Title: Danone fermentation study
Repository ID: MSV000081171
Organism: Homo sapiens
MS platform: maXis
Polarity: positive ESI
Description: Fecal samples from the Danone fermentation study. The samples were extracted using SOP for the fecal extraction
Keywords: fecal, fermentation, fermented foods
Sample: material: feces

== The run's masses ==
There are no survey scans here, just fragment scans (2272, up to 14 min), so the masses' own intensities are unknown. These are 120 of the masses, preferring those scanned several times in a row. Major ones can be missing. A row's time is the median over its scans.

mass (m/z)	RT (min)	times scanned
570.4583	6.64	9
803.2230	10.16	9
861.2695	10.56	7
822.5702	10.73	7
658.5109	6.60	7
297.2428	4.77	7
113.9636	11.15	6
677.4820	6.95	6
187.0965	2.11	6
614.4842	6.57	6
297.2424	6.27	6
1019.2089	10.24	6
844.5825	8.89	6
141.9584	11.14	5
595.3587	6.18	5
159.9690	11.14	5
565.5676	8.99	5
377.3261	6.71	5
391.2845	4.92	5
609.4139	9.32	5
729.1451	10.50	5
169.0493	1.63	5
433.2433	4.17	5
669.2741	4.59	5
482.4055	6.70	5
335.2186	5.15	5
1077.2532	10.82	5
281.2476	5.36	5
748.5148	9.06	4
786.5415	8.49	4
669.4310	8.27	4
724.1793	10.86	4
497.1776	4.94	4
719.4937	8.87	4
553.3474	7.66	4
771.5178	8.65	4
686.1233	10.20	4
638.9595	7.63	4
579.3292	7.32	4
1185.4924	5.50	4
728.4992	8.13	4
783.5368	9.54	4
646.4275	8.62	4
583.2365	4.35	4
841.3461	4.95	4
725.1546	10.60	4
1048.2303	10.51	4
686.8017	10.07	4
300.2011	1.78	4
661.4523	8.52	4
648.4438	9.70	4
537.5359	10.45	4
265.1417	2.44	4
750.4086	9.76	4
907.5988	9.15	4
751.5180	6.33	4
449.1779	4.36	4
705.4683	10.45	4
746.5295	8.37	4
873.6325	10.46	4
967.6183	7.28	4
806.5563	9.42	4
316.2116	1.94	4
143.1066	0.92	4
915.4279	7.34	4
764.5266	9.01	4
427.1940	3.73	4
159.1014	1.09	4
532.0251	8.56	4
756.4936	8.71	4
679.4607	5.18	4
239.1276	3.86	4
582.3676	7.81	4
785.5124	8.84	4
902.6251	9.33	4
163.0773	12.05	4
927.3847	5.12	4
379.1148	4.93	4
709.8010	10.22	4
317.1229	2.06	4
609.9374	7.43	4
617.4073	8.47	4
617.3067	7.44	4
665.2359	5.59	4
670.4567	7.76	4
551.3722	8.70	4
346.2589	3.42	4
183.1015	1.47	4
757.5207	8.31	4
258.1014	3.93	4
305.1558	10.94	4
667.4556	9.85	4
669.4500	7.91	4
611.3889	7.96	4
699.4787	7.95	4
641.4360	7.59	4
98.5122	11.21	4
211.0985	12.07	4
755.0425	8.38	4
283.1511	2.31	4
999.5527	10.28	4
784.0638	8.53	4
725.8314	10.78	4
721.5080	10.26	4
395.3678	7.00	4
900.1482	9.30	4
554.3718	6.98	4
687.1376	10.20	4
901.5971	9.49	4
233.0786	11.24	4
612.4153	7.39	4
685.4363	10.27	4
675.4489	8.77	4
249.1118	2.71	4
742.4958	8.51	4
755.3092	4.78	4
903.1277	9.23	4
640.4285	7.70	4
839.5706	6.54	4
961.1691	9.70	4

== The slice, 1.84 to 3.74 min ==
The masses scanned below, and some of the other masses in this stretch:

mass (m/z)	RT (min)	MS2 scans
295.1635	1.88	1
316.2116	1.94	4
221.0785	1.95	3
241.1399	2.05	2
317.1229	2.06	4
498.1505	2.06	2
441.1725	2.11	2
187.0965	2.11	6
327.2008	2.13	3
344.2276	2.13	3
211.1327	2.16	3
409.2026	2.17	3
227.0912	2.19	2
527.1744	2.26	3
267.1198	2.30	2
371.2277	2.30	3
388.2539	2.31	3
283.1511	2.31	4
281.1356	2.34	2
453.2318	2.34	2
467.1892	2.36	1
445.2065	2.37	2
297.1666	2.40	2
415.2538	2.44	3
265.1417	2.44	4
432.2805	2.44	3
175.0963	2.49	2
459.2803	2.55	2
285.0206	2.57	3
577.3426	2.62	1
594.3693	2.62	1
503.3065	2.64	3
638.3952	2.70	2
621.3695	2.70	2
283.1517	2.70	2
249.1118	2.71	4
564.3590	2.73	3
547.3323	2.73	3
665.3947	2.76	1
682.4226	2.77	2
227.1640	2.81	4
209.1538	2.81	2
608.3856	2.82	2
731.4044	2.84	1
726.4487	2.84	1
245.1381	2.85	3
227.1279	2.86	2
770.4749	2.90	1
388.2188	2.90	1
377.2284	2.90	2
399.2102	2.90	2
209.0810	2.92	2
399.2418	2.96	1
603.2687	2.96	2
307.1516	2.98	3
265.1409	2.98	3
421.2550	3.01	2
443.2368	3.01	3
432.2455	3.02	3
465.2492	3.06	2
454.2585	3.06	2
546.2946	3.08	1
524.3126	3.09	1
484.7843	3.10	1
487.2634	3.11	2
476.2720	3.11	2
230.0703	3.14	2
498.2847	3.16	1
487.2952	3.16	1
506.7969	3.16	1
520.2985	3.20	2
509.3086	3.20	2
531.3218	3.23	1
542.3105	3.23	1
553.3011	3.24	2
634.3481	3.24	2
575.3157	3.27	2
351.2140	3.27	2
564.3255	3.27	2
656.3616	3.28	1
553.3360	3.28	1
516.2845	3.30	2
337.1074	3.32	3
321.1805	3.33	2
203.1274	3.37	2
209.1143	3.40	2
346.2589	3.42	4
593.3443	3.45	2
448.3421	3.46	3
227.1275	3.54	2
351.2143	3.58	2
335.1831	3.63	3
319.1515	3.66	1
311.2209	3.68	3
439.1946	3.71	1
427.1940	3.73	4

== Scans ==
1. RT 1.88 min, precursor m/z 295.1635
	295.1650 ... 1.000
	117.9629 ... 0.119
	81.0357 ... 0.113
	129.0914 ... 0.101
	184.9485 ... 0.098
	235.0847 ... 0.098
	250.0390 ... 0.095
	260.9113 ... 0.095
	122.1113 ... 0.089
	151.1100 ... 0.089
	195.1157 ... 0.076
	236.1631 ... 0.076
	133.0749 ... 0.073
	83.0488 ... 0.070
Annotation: Tentative composition C15H23N2O4+. A better scan would help confirm this.

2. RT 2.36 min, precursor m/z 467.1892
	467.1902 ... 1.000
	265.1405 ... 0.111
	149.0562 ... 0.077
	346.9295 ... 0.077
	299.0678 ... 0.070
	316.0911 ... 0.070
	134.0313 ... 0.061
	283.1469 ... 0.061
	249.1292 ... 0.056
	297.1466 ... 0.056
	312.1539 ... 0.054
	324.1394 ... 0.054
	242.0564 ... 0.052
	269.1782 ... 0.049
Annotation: Composition C21H32NaO10+; not identified further. This ion alone may not settle the call.

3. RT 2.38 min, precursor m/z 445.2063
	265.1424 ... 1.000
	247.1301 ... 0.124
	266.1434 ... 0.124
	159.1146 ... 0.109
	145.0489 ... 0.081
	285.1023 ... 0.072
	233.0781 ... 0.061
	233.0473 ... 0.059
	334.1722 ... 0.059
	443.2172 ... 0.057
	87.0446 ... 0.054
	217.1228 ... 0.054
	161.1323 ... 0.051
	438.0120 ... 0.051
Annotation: Likely dihydrophaseic acid 4-O-glucoside, CC(C=CC1(O)C2(C)COC1(C)CC(OC1OC(CO)C(O)C(O)C1O)C2)=CC(=O)O or a close isomer (C21H32O10, [M+H]+). (p = 0.82). Class: Prenol lipids.
Peak assignments:
- 87.0446: C4H7O2+
- 145.0489: C6H9O4+
- 161.1323: C12H17+
- 217.1228: C14H17O2+
- 265.1424: C15H21O4+

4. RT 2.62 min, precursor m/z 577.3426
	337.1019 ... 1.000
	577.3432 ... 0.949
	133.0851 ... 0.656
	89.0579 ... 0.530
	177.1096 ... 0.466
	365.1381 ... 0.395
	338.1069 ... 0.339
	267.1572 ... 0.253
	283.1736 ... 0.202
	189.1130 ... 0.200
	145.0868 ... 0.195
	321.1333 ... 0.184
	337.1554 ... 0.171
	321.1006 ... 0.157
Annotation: Tentative composition C25H53O14+. A better scan would help confirm this.

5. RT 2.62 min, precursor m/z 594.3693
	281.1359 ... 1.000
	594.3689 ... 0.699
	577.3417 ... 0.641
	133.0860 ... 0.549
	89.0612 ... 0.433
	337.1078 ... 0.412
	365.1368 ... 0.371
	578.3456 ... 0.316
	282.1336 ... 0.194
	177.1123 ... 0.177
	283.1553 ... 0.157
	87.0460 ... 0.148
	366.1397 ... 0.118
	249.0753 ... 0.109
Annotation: Composition C25H56NO14+; not identified further. A better scan would help confirm this.

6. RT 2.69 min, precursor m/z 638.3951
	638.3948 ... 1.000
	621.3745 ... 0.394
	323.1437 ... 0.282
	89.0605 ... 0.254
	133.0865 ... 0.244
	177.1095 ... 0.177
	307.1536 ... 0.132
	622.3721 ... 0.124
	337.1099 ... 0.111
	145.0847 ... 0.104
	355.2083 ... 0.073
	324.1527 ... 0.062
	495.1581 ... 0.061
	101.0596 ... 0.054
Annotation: Tentative composition C27H60NO15+. A better scan would help confirm this.

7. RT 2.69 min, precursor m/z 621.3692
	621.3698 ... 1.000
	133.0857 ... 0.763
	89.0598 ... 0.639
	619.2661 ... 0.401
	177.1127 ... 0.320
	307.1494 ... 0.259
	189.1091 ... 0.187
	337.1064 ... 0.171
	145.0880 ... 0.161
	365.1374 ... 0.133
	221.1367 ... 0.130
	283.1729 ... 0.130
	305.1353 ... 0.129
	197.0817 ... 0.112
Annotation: Tentatively OCCOCCOCCOCCOCCOCCOCCOCCOCCOCCOCCOCOCCOCCO (C27H56O15, [M+H]+). A better scan would help confirm this. (p = 0.62).
Candidates for C27H56O15 [M+H]+, with the chance of each:
- OCCOCCOCCOCCOCCOCCOCCOCCOCCOCCOCCOCOCCOCCO: 62%
- other: 38%
Peak assignments:
- 89.0598: C4H9O2+
- 133.0857: C6H13O3+
- 177.1127: C8H17O4+
- 197.0817: C10H13O4+
- 307.1494: C24H19+
- 621.3698: C27H57O15+ (precursor)

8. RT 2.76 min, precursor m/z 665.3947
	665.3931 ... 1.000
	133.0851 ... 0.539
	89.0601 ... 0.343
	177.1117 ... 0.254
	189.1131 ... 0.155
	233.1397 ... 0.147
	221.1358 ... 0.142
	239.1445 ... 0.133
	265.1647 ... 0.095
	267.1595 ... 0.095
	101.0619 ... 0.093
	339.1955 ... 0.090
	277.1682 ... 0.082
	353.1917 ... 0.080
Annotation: Tentative composition C29H61O16+. This ion alone may not settle the call. (p = 0.67).
Peak assignments:
- 89.0601: C4H9O2+
- 133.0851: C6H13O3+
- 177.1117: C8H17O4+
- 265.1647: C12H25O6+
- 267.1595: C15H23O4+
- 339.1955: C22H27O3+
- 665.3931: C29H61O16+ (precursor)

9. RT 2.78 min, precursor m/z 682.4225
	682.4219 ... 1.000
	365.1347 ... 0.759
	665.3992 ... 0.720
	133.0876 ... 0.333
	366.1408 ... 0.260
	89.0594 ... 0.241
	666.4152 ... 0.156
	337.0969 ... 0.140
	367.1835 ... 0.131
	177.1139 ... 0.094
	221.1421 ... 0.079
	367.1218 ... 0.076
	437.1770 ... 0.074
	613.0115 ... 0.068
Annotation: Tentative composition C29H64NO16+. A better scan would help confirm this.

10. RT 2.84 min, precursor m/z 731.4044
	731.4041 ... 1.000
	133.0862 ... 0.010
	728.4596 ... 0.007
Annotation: C31H64NaO17+; most likely C31H64O17 as [M+Na]+. No structure assigned. This ion alone may not settle the call. (p = 0.76).
Peak assignments:
- 133.0862: C6H13O3+
- 731.4041: C31H64NaO17+ (precursor)

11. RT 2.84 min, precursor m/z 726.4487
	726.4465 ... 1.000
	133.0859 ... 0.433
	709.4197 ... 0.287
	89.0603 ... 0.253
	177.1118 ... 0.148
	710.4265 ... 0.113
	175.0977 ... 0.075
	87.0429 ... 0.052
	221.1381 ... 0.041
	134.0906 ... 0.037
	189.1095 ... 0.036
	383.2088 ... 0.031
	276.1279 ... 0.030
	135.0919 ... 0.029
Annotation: Comes out with scan 10, and together they fit one molecule, C31H64O17, as [M+Na]+ there and [M+NH4]+ here. The ion is then C31H68NO17+.
Candidates for C31H64O17 [M+NH4]+, with the chance of each:
- OCCOCCOCCOCCOCCOCCOCCOCC(O)COCCOCCOCCOCCOCCOCCOCCO (in silico): 10%
- other: 90%
Peak assignments:
- 87.0429: C4H7O2+
- 89.0603: C4H9O2+
- 133.0859: C6H13O3+
- 177.1118: C8H17O4+
- 221.1381: C10H21O5+
- 709.4197: C31H65O17+ (loss of NH3)
- 726.4465: C31H68NO17+ (precursor)

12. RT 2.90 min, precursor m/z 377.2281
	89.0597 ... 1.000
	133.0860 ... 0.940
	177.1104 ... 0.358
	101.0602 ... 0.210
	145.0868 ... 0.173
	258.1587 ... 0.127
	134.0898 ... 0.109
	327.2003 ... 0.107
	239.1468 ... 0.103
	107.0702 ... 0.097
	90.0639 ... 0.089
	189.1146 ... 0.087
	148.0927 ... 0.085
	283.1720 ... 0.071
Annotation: Small ions: 133.0860 C6H13O3+, 107.0702 C4H11O3+, 101.0602 C5H9O2+, 89.0597 C4H9O2+.

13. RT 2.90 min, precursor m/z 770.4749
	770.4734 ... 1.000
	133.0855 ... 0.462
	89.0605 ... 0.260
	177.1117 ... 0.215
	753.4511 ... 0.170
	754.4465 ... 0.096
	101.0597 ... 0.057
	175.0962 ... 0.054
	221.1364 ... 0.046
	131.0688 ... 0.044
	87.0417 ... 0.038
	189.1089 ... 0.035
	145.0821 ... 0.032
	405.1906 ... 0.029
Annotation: Tentative composition C33H72NO18+. (p = 0.58).
Peak assignments:
- 89.0605: C4H9O2+
- 101.0597: C5H9O2+
- 133.0855: C6H13O3+
- 175.0962: C8H15O4+
- 177.1117: C8H17O4+
- 405.1906: C22H29O7+
- 753.4511: C33H69O18+ (loss of NH3)
- 770.4734: C33H72NO18+ (precursor)

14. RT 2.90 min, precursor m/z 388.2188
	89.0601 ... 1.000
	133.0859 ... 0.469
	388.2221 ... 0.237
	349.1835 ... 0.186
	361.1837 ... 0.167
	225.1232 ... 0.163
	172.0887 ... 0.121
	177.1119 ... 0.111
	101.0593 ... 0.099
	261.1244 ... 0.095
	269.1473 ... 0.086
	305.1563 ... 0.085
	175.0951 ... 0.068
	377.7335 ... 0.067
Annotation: Small ions: 133.0859 C6H13O3+, 89.0601 C4H9O2+.

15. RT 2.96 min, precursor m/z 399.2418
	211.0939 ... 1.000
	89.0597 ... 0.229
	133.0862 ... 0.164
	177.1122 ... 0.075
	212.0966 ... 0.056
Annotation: Small ions: 133.0862 C6H13O3+, 89.0597 C4H9O2+.

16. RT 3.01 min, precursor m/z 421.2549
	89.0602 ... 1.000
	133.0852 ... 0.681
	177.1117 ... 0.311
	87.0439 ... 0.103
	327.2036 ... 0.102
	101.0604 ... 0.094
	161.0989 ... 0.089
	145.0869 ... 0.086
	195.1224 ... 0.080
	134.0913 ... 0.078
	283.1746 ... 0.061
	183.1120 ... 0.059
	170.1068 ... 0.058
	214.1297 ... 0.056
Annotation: Small ions: 101.0604 C5H9O2+, 89.0602 C4H9O2+, 87.0439 C4H7O2+.

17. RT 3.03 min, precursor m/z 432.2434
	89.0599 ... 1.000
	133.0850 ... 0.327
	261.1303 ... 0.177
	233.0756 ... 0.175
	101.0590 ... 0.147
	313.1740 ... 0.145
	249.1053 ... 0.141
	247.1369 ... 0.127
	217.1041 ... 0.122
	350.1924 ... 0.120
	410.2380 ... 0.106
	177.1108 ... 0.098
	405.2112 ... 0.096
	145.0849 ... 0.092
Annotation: Small ions: 89.0599 C4H9O2+.

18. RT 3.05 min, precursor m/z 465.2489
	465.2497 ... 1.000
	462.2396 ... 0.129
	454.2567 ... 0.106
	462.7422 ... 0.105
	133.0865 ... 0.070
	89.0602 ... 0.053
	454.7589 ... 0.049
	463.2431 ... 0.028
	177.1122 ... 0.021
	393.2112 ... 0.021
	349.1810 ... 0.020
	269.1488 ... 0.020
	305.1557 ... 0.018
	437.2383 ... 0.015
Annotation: Small ions: 133.0865 C6H13O3+, 89.0602 C4H9O2+.

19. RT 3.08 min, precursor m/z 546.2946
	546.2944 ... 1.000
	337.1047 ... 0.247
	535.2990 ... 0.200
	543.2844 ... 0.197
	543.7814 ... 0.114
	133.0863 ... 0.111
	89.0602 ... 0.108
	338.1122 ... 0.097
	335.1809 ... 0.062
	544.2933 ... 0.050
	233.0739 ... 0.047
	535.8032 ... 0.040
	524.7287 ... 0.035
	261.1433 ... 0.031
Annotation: Small ions: 133.0863 C6H13O3+, 89.0602 C4H9O2+.

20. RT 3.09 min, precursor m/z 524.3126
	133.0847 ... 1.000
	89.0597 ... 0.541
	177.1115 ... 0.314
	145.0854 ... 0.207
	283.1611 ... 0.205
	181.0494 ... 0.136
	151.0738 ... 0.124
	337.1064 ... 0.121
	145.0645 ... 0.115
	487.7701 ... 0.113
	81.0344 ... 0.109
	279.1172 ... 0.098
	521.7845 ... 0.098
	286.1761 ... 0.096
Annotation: Small ions: 89.0597 C4H9O2+.

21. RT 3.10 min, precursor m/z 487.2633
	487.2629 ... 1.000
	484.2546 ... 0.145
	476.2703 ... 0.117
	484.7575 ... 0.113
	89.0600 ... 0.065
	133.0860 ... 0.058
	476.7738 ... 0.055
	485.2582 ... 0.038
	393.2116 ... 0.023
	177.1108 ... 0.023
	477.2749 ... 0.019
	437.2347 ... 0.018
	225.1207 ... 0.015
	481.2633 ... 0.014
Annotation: Small ions: 133.0860 C6H13O3+, 89.0600 C4H9O2+.

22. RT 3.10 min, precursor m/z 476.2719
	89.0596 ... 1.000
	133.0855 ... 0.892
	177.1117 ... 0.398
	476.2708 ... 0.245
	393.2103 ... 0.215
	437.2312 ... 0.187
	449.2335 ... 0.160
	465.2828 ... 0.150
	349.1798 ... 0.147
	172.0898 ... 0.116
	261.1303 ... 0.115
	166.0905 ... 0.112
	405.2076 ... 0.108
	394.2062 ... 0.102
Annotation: Small ions: 89.0596 C4H9O2+.

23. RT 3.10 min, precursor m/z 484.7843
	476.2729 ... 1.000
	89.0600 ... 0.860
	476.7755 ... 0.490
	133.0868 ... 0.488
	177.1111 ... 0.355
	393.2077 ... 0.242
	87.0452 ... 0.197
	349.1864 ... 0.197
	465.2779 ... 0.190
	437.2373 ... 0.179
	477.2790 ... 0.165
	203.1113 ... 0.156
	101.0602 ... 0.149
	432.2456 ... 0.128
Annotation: Small ions: 101.0602 C5H9O2+, 89.0600 C4H9O2+.

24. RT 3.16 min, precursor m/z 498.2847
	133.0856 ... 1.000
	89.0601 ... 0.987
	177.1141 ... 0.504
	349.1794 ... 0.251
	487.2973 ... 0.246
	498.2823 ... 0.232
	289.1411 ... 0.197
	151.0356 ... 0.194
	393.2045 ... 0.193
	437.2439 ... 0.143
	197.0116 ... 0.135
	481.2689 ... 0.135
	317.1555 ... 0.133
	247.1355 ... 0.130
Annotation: Small ions: 89.0601 C4H9O2+.

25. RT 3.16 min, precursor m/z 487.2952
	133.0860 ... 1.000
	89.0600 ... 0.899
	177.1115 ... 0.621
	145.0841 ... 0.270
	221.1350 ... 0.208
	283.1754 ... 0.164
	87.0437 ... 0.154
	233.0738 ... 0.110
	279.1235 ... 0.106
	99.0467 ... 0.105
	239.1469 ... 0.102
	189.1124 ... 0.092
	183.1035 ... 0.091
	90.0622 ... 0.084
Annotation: Small ions: 133.0860 C6H13O3+, 89.0600 C4H9O2+, 87.0437 C4H7O2+.

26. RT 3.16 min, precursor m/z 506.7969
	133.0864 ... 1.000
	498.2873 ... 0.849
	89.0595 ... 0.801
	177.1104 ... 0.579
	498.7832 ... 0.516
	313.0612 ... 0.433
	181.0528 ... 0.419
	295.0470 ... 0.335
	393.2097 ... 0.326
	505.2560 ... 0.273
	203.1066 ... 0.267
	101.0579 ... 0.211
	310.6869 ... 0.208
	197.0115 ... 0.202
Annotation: Small ions: 133.0864 C6H13O3+, 89.0595 C4H9O2+.

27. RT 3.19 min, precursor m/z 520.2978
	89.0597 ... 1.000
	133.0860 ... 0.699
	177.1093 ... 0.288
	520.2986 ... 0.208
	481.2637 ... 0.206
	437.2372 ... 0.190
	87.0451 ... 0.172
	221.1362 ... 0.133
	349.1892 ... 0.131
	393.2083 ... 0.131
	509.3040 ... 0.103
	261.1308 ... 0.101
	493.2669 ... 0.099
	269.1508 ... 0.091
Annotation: Small ions: 133.0860 C6H13O3+, 89.0597 C4H9O2+.

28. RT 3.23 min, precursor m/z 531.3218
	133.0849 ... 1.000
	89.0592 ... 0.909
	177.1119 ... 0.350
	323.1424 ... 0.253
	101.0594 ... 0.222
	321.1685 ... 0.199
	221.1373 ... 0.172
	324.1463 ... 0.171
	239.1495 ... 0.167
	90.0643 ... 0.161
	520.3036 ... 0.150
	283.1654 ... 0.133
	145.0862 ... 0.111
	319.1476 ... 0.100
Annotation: Small ions: 145.0862 C7H13O3+, 89.0592 C4H9O2+.

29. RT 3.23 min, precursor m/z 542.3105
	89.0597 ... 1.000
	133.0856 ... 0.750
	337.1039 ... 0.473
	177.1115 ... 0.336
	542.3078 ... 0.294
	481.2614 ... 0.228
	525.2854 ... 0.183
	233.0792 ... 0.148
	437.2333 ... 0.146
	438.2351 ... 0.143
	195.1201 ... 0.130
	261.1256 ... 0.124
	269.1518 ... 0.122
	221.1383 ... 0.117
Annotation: Neutral losses: NH3 to 525.2854. Small ions: 89.0597 C4H9O2+.

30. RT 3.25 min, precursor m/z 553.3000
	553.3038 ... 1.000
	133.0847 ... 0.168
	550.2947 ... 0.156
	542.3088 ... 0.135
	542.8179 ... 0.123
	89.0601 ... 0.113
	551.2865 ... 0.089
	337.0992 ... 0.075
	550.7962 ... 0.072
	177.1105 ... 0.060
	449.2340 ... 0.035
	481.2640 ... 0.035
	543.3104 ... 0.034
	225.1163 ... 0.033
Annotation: Small ions: 89.0601 C4H9O2+.

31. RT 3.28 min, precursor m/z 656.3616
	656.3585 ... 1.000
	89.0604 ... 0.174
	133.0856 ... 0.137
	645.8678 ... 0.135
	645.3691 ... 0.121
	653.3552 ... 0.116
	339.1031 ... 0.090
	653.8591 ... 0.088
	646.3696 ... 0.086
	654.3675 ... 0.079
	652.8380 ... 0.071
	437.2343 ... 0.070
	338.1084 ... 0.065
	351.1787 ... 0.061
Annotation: Small ions: 89.0604 C4H9O2+.

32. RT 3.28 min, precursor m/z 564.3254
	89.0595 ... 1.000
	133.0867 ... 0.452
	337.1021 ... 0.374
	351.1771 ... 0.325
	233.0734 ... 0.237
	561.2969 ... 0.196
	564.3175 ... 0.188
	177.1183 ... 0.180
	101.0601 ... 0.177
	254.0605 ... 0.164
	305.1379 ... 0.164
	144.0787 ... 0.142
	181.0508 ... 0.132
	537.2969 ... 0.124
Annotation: Small ions: 101.0601 C5H9O2+, 89.0595 C4H9O2+.

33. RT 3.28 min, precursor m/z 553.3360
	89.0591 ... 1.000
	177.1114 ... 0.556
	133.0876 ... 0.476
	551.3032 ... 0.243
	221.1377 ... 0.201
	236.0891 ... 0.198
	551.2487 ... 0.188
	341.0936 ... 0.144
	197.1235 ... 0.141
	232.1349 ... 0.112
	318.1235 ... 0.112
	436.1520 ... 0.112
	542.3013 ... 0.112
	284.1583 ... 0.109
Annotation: Small ions: 89.0591 C4H9O2+.

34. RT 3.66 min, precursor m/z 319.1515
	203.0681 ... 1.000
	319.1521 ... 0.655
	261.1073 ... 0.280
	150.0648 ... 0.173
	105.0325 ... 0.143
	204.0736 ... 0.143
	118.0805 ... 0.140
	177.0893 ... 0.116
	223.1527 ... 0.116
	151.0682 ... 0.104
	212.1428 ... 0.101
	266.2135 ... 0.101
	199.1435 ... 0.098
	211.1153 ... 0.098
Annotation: Tentative composition C16H24NaO5+. (p = 0.80).
Candidates for C16H24O5 [M+Na]+, with the chance of each:
- CCC(C)(C)C(=O)OC1C2CC(C1OC)C1C(=O)OCC21: 13%
- CCC(C)(C)C(=O)OC12CC3CC(O)(CC(C1)C(=O)O3)C2: 5%
- other: 82%
Peak assignments:
- 105.0325: C7H5O+
- 177.0893: C9H14NaO2+
- 203.0681: C10H12NaO3+
- 319.1521: C16H24NaO5+ (precursor)

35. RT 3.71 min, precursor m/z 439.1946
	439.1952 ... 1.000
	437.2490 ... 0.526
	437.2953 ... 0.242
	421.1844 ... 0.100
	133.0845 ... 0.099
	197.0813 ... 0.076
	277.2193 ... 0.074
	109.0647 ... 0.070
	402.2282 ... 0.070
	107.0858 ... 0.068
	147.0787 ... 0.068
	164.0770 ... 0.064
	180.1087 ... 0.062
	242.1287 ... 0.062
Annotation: Neutral losses: H2O to 421.1844. Small ions: 109.0647 C7H9O+, 107.0858 C8H11+.

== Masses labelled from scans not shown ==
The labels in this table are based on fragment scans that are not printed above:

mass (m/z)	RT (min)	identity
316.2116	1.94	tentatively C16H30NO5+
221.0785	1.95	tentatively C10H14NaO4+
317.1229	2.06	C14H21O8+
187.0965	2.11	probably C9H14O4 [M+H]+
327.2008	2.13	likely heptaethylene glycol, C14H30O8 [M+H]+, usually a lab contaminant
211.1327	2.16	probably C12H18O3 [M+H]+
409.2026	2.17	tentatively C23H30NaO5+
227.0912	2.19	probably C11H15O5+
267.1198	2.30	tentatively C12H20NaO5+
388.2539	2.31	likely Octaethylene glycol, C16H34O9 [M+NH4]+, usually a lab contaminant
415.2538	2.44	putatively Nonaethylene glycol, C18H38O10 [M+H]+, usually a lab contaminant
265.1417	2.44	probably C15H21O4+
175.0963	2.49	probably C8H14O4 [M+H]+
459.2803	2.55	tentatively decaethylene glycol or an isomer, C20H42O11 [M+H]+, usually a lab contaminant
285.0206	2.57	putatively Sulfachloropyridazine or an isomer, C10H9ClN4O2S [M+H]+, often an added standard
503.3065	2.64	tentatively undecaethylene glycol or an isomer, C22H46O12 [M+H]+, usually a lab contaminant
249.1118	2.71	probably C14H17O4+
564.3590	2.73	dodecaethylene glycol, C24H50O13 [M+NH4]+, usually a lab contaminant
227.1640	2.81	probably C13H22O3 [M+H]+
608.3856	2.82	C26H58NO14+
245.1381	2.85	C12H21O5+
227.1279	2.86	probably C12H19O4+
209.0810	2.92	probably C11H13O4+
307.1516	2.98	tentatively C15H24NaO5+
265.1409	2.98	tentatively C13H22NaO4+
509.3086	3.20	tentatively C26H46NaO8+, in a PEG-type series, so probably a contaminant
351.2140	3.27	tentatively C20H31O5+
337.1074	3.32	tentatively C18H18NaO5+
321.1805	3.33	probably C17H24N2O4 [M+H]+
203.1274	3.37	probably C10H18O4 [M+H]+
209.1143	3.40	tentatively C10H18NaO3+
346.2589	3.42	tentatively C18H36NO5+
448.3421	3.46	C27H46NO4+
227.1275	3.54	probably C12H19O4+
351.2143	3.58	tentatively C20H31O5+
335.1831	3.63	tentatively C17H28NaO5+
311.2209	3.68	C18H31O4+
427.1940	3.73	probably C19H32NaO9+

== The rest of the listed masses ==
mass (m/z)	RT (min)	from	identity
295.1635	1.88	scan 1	tentatively C15H23N2O4+
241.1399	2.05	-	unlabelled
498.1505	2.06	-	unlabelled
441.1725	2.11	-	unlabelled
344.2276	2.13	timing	probably [M+NH4]+ of the molecule that gives 327.2008 (likely heptaethylene glycol), usually a lab contaminant
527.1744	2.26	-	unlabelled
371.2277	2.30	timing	probably [M+H]+ of the molecule that gives 388.2539 (likely Octaethylene glycol), usually a lab contaminant
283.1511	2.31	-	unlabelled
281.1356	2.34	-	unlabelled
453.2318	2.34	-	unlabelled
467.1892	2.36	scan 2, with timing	probably [M+Na]+ of the molecule that gives 445.2065 (likely dihydrophaseic acid 4-O-glucoside or an isomer)
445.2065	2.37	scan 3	likely dihydrophaseic acid 4-O-glucoside or an isomer, C21H32O10 [M+H]+
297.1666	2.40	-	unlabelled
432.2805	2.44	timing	probably [M+NH4]+ of the molecule that gives 415.2538 (putatively Nonaethylene glycol), usually a lab contaminant
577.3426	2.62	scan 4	tentatively C25H53O14+
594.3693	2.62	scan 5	probably C25H56NO14+, in a PEG-type series, so probably a contaminant
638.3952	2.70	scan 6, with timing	probably [M+NH4]+ of the molecule that gives 621.3695 (tentatively OCCOCCOCCOCCOCCOCCOCCOCCOCCOCCOCCOCOCCOCCO), usually a lab contaminant
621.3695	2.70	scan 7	tentatively OCCOCCOCCOCCOCCOCCOCCOCCOCCOCCOCCOCOCCOCCO, C27H56O15 [M+H]+, usually a lab contaminant
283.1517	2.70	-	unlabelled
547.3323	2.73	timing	probably [M+H]+ of the molecule that gives 564.3590 (dodecaethylene glycol), usually a lab contaminant
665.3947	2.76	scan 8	tentatively C29H61O16+
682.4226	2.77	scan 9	tentatively C29H64NO16+, in a PEG-type series, so probably a contaminant
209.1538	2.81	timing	probably [M+H-H2O]+ of the molecule that gives 227.1640 (C13H22O3)
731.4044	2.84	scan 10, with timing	probably [M+Na]+ of the molecule that gives 726.4487 (C31H64O17), in a PEG-type series, so probably a contaminant
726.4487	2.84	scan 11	probably C31H64O17 [M+NH4]+, in a PEG-type series, so probably a contaminant
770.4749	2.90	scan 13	tentatively C33H72NO18+, in a PEG-type series, so probably a contaminant
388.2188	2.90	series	likely an ethoxylated polymer, one of a series 44.026 Da apart in neutral mass
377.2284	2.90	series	likely an ethoxylated polymer, one of a series 44.026 Da apart in neutral mass
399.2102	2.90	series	likely an ethoxylated polymer, one of a series 44.026 Da apart in neutral mass
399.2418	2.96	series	likely an ethoxylated polymer, one of a series 44.026 Da apart in neutral mass
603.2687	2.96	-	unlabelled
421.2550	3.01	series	likely an ethoxylated polymer, one of a series 44.026 Da apart in neutral mass
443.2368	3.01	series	likely an ethoxylated polymer, one of a series 44.026 Da apart in neutral mass
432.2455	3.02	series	likely an ethoxylated polymer, one of a series 44.026 Da apart in neutral mass
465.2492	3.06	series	likely an ethoxylated polymer, one of a series 44.026 Da apart in neutral mass
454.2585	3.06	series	likely an ethoxylated polymer, one of a series 44.026 Da apart in neutral mass
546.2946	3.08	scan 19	unlabelled
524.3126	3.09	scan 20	unlabelled
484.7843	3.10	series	likely an ethoxylated polymer, one of a series 44.026 Da apart in neutral mass
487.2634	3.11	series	likely an ethoxylated polymer, one of a series 44.026 Da apart in neutral mass
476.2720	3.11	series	likely an ethoxylated polymer, one of a series 44.026 Da apart in neutral mass
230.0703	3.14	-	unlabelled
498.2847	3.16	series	likely an ethoxylated polymer, one of a series 44.026 Da apart in neutral mass
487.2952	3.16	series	likely an ethoxylated polymer, one of a series 44.026 Da apart in neutral mass
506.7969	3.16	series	likely an ethoxylated polymer, one of a series 44.026 Da apart in neutral mass
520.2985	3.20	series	likely an ethoxylated polymer, one of a series 44.026 Da apart in neutral mass
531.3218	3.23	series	likely an ethoxylated polymer, one of a series 44.026 Da apart in neutral mass
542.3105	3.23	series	likely an ethoxylated polymer, one of a series 44.026 Da apart in neutral mass
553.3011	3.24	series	likely an ethoxylated polymer, one of a series 44.026 Da apart in neutral mass
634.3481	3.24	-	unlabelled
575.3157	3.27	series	likely an ethoxylated polymer, one of a series 44.026 Da apart in neutral mass
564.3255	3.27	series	likely an ethoxylated polymer, one of a series 44.026 Da apart in neutral mass
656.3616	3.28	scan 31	unlabelled
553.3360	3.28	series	likely an ethoxylated polymer, one of a series 44.026 Da apart in neutral mass
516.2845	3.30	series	likely an ethoxylated polymer, one of a series 44.026 Da apart in neutral mass
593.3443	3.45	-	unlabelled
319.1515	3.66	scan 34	tentatively C16H24NaO5+
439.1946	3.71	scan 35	unlabelled

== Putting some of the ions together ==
- At 2.13 min, 2 masses probably come from one molecule, likely heptaethylene glycol (C14H30O8), usually a lab contaminant: 327.2008 [M+H]+ and 344.2276 [M+NH4]+.
- At 2.31 min, 2 masses probably come from one molecule, likely Octaethylene glycol (C16H34O9), usually a lab contaminant: 388.2539 [M+NH4]+ and 371.2277 [M+H]+.
- At 2.37 min, 2 masses probably come from one molecule, likely dihydrophaseic acid 4-O-glucoside or an isomer (C21H32O10): 445.2065 [M+H]+ and 467.1892 [M+Na]+.
- At 2.44 min, 2 masses probably come from one molecule, putatively Nonaethylene glycol (C18H38O10), usually a lab contaminant: 415.2538 [M+H]+ and 432.2805 [M+NH4]+.
- At 2.70 min, 2 masses probably come from one molecule, tentatively OCCOCCOCCOCCOCCOCCOCCOCCOCCOCCOCCOCOCCOCCO (C27H56O15), usually a lab contaminant: 621.3695 [M+H]+ and 638.3952 [M+NH4]+.
- At 2.73 min, 2 masses probably come from one molecule, dodecaethylene glycol (C24H50O13), usually a lab contaminant: 564.3590 [M+NH4]+ and 547.3323 [M+H]+.
- At 2.81 min, 2 masses probably come from one molecule, C13H22O3: 227.1640 [M+H]+ and 209.1538 [M+H-H2O]+.
- At 2.84 min, 2 masses probably come from one molecule, C31H64O17, in a PEG-type series, so probably a contaminant: 726.4487 [M+NH4]+ and 731.4044 [M+Na]+.